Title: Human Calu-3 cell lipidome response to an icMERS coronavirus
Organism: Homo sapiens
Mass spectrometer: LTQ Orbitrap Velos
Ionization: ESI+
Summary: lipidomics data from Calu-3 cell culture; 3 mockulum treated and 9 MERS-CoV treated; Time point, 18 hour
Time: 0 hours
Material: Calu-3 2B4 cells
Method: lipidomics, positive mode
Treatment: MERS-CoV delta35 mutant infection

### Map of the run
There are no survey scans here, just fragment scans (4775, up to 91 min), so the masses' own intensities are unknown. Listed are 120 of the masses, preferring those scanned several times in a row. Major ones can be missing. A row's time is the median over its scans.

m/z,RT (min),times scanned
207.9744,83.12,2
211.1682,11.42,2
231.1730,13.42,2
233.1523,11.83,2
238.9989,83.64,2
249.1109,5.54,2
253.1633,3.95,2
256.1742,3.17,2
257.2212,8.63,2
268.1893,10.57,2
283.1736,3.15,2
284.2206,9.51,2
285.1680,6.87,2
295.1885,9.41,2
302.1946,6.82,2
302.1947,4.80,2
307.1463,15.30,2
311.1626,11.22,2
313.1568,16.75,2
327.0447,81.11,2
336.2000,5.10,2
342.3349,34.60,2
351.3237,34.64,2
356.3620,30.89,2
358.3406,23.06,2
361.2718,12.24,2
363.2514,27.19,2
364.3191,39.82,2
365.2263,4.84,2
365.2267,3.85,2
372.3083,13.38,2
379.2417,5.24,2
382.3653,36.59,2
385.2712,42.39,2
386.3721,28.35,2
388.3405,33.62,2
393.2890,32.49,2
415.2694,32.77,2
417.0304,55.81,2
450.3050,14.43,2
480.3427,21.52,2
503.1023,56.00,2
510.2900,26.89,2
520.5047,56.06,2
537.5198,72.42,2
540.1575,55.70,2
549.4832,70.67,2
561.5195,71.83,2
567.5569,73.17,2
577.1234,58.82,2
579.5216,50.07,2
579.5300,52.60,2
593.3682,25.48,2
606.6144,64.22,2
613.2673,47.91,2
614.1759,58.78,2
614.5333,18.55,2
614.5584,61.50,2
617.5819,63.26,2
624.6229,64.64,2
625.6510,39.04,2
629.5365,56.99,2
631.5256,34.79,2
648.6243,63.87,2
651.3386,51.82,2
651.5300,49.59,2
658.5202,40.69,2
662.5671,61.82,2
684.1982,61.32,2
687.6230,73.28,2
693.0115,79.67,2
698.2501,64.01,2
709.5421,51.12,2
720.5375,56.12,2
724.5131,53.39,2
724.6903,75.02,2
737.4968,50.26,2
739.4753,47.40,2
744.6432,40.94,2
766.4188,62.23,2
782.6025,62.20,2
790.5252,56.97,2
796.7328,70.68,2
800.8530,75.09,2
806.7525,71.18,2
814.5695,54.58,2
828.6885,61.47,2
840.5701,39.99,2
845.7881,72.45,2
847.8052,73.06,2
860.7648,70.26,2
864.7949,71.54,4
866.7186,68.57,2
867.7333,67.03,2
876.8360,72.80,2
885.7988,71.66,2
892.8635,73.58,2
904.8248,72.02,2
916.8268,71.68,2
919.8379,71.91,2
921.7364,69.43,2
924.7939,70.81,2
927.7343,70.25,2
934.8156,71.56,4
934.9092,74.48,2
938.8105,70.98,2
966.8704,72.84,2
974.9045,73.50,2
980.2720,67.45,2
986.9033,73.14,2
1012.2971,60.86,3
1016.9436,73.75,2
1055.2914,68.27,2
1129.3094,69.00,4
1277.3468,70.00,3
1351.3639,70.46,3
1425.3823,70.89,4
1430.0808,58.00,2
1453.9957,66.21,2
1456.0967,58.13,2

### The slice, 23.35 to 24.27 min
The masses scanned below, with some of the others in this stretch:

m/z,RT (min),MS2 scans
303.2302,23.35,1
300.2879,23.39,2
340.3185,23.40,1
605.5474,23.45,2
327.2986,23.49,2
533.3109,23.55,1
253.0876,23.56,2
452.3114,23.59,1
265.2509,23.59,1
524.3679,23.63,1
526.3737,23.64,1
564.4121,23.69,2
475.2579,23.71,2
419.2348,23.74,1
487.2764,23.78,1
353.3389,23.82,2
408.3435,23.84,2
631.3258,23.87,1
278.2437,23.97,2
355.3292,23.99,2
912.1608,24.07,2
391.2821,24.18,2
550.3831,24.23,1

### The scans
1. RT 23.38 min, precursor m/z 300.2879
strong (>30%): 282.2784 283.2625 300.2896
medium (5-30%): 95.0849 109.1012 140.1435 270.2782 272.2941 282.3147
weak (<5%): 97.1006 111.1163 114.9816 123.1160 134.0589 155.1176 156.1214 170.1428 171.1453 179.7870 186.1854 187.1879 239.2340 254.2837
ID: Likely formula C18H37NO2 ([M+H]+, ion C18H38NO2+). Likely class: Organonitrogen compounds.
Annotated peaks:
- m/z 95.0849 C7H11+
- m/z 97.1006 C7H13+
- m/z 109.1012 C8H13+
- m/z 111.1163 C8H15+
- m/z 140.1435 C9H18N+
- m/z 186.1854 C11H24NO+
- m/z 254.2837 C17H36N+ loss of CH2O2
- m/z 270.2782 C17H36NO+ loss of CH2O
- m/z 272.2941 C17H38NO+ loss of CO
- m/z 282.2784 C18H36NO+ loss of H2O
- m/z 283.2625 C18H35O2+ loss of NH3
- m/z 300.2896 C18H38NO2+ precursor

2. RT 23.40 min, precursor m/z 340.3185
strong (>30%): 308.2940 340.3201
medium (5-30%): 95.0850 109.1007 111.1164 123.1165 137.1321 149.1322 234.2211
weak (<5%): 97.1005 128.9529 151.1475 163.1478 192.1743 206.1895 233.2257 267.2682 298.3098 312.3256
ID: Likely formula C21H41NO2 ([M+H]+, ion C21H42NO2+).
Annotated peaks:
- m/z 95.0850 C7H11+
- m/z 97.1005 C7H13+
- m/z 109.1007 C8H13+
- m/z 111.1164 C8H15+
- m/z 123.1165 C9H15+
- m/z 137.1321 C10H17+
- m/z 149.1322 C11H17+
- m/z 163.1478 C12H19+
- m/z 298.3098 C19H40NO+ loss of C2H2O
- m/z 308.2940 C20H38NO+ loss of CH4O
- m/z 340.3201 C21H42NO2+ precursor

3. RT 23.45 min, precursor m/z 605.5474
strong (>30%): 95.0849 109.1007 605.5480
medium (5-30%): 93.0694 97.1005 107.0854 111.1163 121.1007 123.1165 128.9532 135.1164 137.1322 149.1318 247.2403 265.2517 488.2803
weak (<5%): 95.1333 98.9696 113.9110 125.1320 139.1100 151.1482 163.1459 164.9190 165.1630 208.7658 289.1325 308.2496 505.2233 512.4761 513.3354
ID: Composition C39H73O4+; not identified further. Likely class: Glycerolipids.
Annotated peaks:
- m/z 93.0694 C7H9+
- m/z 95.0849 C7H11+
- m/z 97.1005 C7H13+
- m/z 107.0854 C8H11+
- m/z 109.1007 C8H13+
- m/z 111.1163 C8H15+
- m/z 121.1007 C9H13+
- m/z 123.1165 C9H15+
- m/z 125.1320 C9H17+
- m/z 135.1164 C10H15+
- m/z 137.1322 C10H17+
- m/z 149.1318 C11H17+
- m/z 151.1482 C11H19+
- m/z 165.1630 C12H21+
- m/z 247.2403 C18H31+
- m/z 265.2517 C18H33O+
- m/z 605.5480 C39H73O4+ precursor

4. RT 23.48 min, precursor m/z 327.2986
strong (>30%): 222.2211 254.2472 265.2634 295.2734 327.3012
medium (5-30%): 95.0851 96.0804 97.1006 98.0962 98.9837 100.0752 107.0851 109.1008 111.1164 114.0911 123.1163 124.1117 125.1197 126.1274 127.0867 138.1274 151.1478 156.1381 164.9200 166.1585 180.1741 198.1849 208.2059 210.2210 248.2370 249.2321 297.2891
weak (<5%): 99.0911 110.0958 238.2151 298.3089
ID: Mass differences fit CH4O to 295.2734. Tentative formulas, best first: C19H39N2O2+, score 0.60. The first would be C19H38N2O2 as [M+H]+. Under C19H39N2O2+: assigned product ions: 297.2891 C18H37N2O+, 295.2734 C18H35N2O+, 265.2634 C17H33N2+, 254.2472 C16H32NO+, 249.2321 C16H29N2+, 248.2370 C17H30N+, 238.2151 C15H28NO+, 222.2211 C15H28N+, 210.2210 C14H28N+, 208.2059 C14H26N+, 198.1849 C12H24NO+, 180.1741 C12H22N+, 166.1585 C11H20N+, 156.1381 C9H18NO+, 151.1478 C11H19+, 138.1274 C9H16N+, 127.0867 C6H11N2O+, 126.1274 C8H16N+, 124.1117 C8H14N+, 123.1163 C9H15+, 114.0911 C6H12NO+, 111.1164 C8H15+, 110.0958 C7H12N+, 109.1008 C8H13+, 107.0851 C8H11+, 100.0752 C5H10NO+, 99.0911 C5H11N2+, 98.0962 C6H12N+, 97.1006 C7H13+, 96.0804 C6H10N+, 95.0851 C7H11+.

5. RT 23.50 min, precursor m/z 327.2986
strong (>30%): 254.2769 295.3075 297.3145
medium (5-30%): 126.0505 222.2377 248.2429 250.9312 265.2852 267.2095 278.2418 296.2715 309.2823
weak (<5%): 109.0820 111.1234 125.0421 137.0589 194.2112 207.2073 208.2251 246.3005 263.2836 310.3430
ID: Best ion formula, uncertain: C19H39N2O2+. Much of the strong signal is not assigned to this ion.

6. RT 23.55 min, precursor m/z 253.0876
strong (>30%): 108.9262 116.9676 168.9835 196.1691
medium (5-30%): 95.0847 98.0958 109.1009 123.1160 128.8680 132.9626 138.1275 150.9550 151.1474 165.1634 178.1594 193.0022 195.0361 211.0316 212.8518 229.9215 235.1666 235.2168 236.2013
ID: Low-mass fragments fit 123.1160 C9H15+, 109.1009 C8H13+, 95.0847 C7H11+.

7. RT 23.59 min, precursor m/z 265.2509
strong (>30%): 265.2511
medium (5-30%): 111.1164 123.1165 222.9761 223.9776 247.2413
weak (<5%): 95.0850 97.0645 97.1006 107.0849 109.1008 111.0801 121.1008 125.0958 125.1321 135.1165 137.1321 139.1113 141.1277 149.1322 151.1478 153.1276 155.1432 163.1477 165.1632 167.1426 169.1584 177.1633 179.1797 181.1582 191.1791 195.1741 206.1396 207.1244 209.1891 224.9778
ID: Composition C18H33O+; not identified further. Likely class: Fatty Acyls.
Annotated peaks:
- m/z 95.0850 C7H11+
- m/z 97.1006 C7H13+
- m/z 107.0849 C8H11+
- m/z 109.1008 C8H13+
- m/z 111.0801 C7H11O+
- m/z 111.1164 C8H15+
- m/z 121.1008 C9H13+
- m/z 123.1165 C9H15+
- m/z 125.0958 C8H13O+
- m/z 125.1321 C9H17+
- m/z 135.1165 C10H15+
- m/z 137.1321 C10H17+
- m/z 139.1113 C9H15O+
- m/z 149.1322 C11H17+
- m/z 151.1478 C11H19+
- m/z 153.1276 C10H17O+
- m/z 163.1477 C12H19+
- m/z 165.1632 C12H21+
- m/z 167.1426 C11H19O+ loss of C7H14
- m/z 177.1633 C13H21+ loss of C5H12O
- m/z 181.1582 C12H21O+ loss of C6H12
- m/z 191.1791 C14H23+ loss of C4H10O
- m/z 195.1741 C13H23O+ loss of C5H10
- m/z 209.1891 C14H25O+ loss of C4H8
- m/z 247.2413 C18H31+ loss of H2O
- m/z 265.2511 C18H33O+ precursor

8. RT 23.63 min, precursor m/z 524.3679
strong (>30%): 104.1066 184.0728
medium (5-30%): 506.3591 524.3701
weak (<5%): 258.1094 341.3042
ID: Level 3: LPC 18:0 | C26H54NO7P | [M+H]+. Branching and the place of the chain on the backbone are not determined.
Annotated peaks:
- m/z 104.1066 C5H14NO+
- m/z 184.0728 C5H15NO4P+
- m/z 506.3591 C26H53NO6P+ loss of H2O
- m/z 524.3701 C26H55NO7P+ precursor

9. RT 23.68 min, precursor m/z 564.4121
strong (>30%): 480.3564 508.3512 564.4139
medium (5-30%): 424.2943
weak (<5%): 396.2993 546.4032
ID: Best ion formula, uncertain: C35H54N3O3+.
Annotated peaks:
- m/z 424.2943 C26H38N3O2+
- m/z 480.3564 C30H46N3O2+ loss of C5H8O
- m/z 508.3512 C31H46N3O3+ loss of C4H8
- m/z 564.4139 C35H54N3O3+ precursor

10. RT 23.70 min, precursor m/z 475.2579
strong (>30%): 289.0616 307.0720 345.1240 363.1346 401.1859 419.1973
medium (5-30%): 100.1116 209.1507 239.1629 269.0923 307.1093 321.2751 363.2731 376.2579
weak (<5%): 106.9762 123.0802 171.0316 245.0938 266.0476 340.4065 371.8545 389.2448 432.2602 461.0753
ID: Mass differences fit C4H8 to 419.1973. Low-mass fragments fit 100.1116 C6H14N+.

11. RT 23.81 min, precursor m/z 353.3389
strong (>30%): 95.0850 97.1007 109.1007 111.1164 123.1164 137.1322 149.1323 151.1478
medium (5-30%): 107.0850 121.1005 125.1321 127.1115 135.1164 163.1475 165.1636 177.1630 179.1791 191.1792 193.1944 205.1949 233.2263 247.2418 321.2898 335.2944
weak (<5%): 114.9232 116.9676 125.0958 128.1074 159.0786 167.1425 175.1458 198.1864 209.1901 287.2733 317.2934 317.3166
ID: Likely formula C23H44O2 ([M+H]+, ion C23H45O2+).
Annotated peaks:
- m/z 95.0850 C7H11+
- m/z 97.1007 C7H13+
- m/z 107.0850 C8H11+
- m/z 109.1007 C8H13+
- m/z 111.1164 C8H15+
- m/z 121.1005 C9H13+
- m/z 123.1164 C9H15+
- m/z 125.0958 C8H13O+
- m/z 125.1321 C9H17+
- m/z 127.1115 C8H15O+
- m/z 135.1164 C10H15+
- m/z 137.1322 C10H17+
- m/z 149.1323 C11H17+
- m/z 151.1478 C11H19+
- m/z 163.1475 C12H19+
- m/z 165.1636 C12H21+
- m/z 177.1630 C13H21+
- m/z 179.1791 C13H23+
- m/z 191.1792 C14H23+
- m/z 193.1944 C14H25+
- m/z 209.1901 C14H25O+

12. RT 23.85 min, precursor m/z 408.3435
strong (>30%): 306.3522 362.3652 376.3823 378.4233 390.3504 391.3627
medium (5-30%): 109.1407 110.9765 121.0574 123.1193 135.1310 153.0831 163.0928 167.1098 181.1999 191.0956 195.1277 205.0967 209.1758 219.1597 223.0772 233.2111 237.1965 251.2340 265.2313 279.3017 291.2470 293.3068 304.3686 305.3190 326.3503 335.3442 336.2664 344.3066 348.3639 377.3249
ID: Best ion formula, uncertain: C25H46NO3+. This scan alone may not settle the call. Much of the strong signal is not assigned to this ion.

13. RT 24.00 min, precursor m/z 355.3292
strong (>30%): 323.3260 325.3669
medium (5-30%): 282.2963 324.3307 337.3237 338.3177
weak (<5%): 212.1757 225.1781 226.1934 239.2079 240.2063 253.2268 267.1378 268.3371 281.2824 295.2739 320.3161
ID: Best ion formula, uncertain: C21H43N2O2+. This scan alone may not settle the call. Much of the strong signal is not assigned to this ion.

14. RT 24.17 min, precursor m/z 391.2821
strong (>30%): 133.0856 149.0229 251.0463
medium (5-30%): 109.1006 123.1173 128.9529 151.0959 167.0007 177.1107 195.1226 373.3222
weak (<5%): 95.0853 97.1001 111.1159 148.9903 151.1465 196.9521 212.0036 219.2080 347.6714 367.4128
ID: Composition C24H39O4+; not identified further. Likely class: Benzene and substituted derivatives.
Annotated peaks:
- m/z 95.0853 C7H11+
- m/z 97.1001 C7H13+
- m/z 109.1006 C8H13+
- m/z 123.1173 C9H15+
- m/z 149.0229 C8H5O3+
- m/z 151.0959 C6H15O4+
Structure candidates for C24H38O4 [M+H]+, most likely first:
- Dioctyl Phthalate, CCCCCCCCOC(=O)c1ccccc1C(=O)OCCCCCCCC (5%)
- Diisooctyl phthalate, CC(C)CCCCCOC(=O)c1ccccc1C(=O)OCCCCCC(C)C (4%)
- Di-n-2-propylpentylphthalate, CCCC(CCC)COC(=O)c1ccccc1C(=O)OCC(CCC)CCC (3%)
- none of these (88%)

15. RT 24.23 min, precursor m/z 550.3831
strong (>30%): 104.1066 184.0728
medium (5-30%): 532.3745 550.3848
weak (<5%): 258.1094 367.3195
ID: Level 3: LPC 20:1 | C28H56NO7P | [M+H]+.
Annotated peaks:
- m/z 104.1066 C5H14NO+
- m/z 184.0728 C5H15NO4P+
- m/z 532.3745 C28H55NO6P+ loss of H2O
- m/z 550.3848 C28H57NO7P+ precursor

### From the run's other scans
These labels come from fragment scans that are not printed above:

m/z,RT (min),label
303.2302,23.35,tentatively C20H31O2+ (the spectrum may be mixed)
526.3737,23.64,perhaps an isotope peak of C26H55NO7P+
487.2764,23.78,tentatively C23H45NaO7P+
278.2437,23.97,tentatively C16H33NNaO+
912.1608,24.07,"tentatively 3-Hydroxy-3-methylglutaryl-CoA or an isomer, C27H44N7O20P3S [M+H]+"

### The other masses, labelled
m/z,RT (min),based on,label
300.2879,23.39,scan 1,probably C18H37NO2 [M+H]+
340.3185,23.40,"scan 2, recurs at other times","probably C21H41NO2 [M+H]+ (perhaps background, or a peak's tail)"
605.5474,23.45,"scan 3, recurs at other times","C39H73O4+ (perhaps background, or a peak's tail)"
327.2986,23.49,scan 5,tentatively C19H39N2O2+ (the spectrum may be mixed)
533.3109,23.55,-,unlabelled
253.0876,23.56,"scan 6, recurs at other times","unlabelled (perhaps background, or a peak's tail)"
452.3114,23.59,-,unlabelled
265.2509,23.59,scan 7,C18H33O+
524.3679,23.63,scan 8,"LPC 18:0, C26H54NO7P [M+H]+"
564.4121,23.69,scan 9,tentatively C35H54N3O3+
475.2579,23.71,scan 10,unlabelled
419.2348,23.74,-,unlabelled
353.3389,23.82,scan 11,probably C23H44O2 [M+H]+
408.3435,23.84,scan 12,tentatively C25H46NO3+ (the spectrum may be mixed)
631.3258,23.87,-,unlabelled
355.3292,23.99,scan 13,tentatively C21H43N2O2+ (the spectrum may be mixed)
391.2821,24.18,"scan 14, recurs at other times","C24H39O4+ (perhaps background, or a peak's tail)"
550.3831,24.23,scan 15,"LPC 20:1, C28H56NO7P [M+H]+"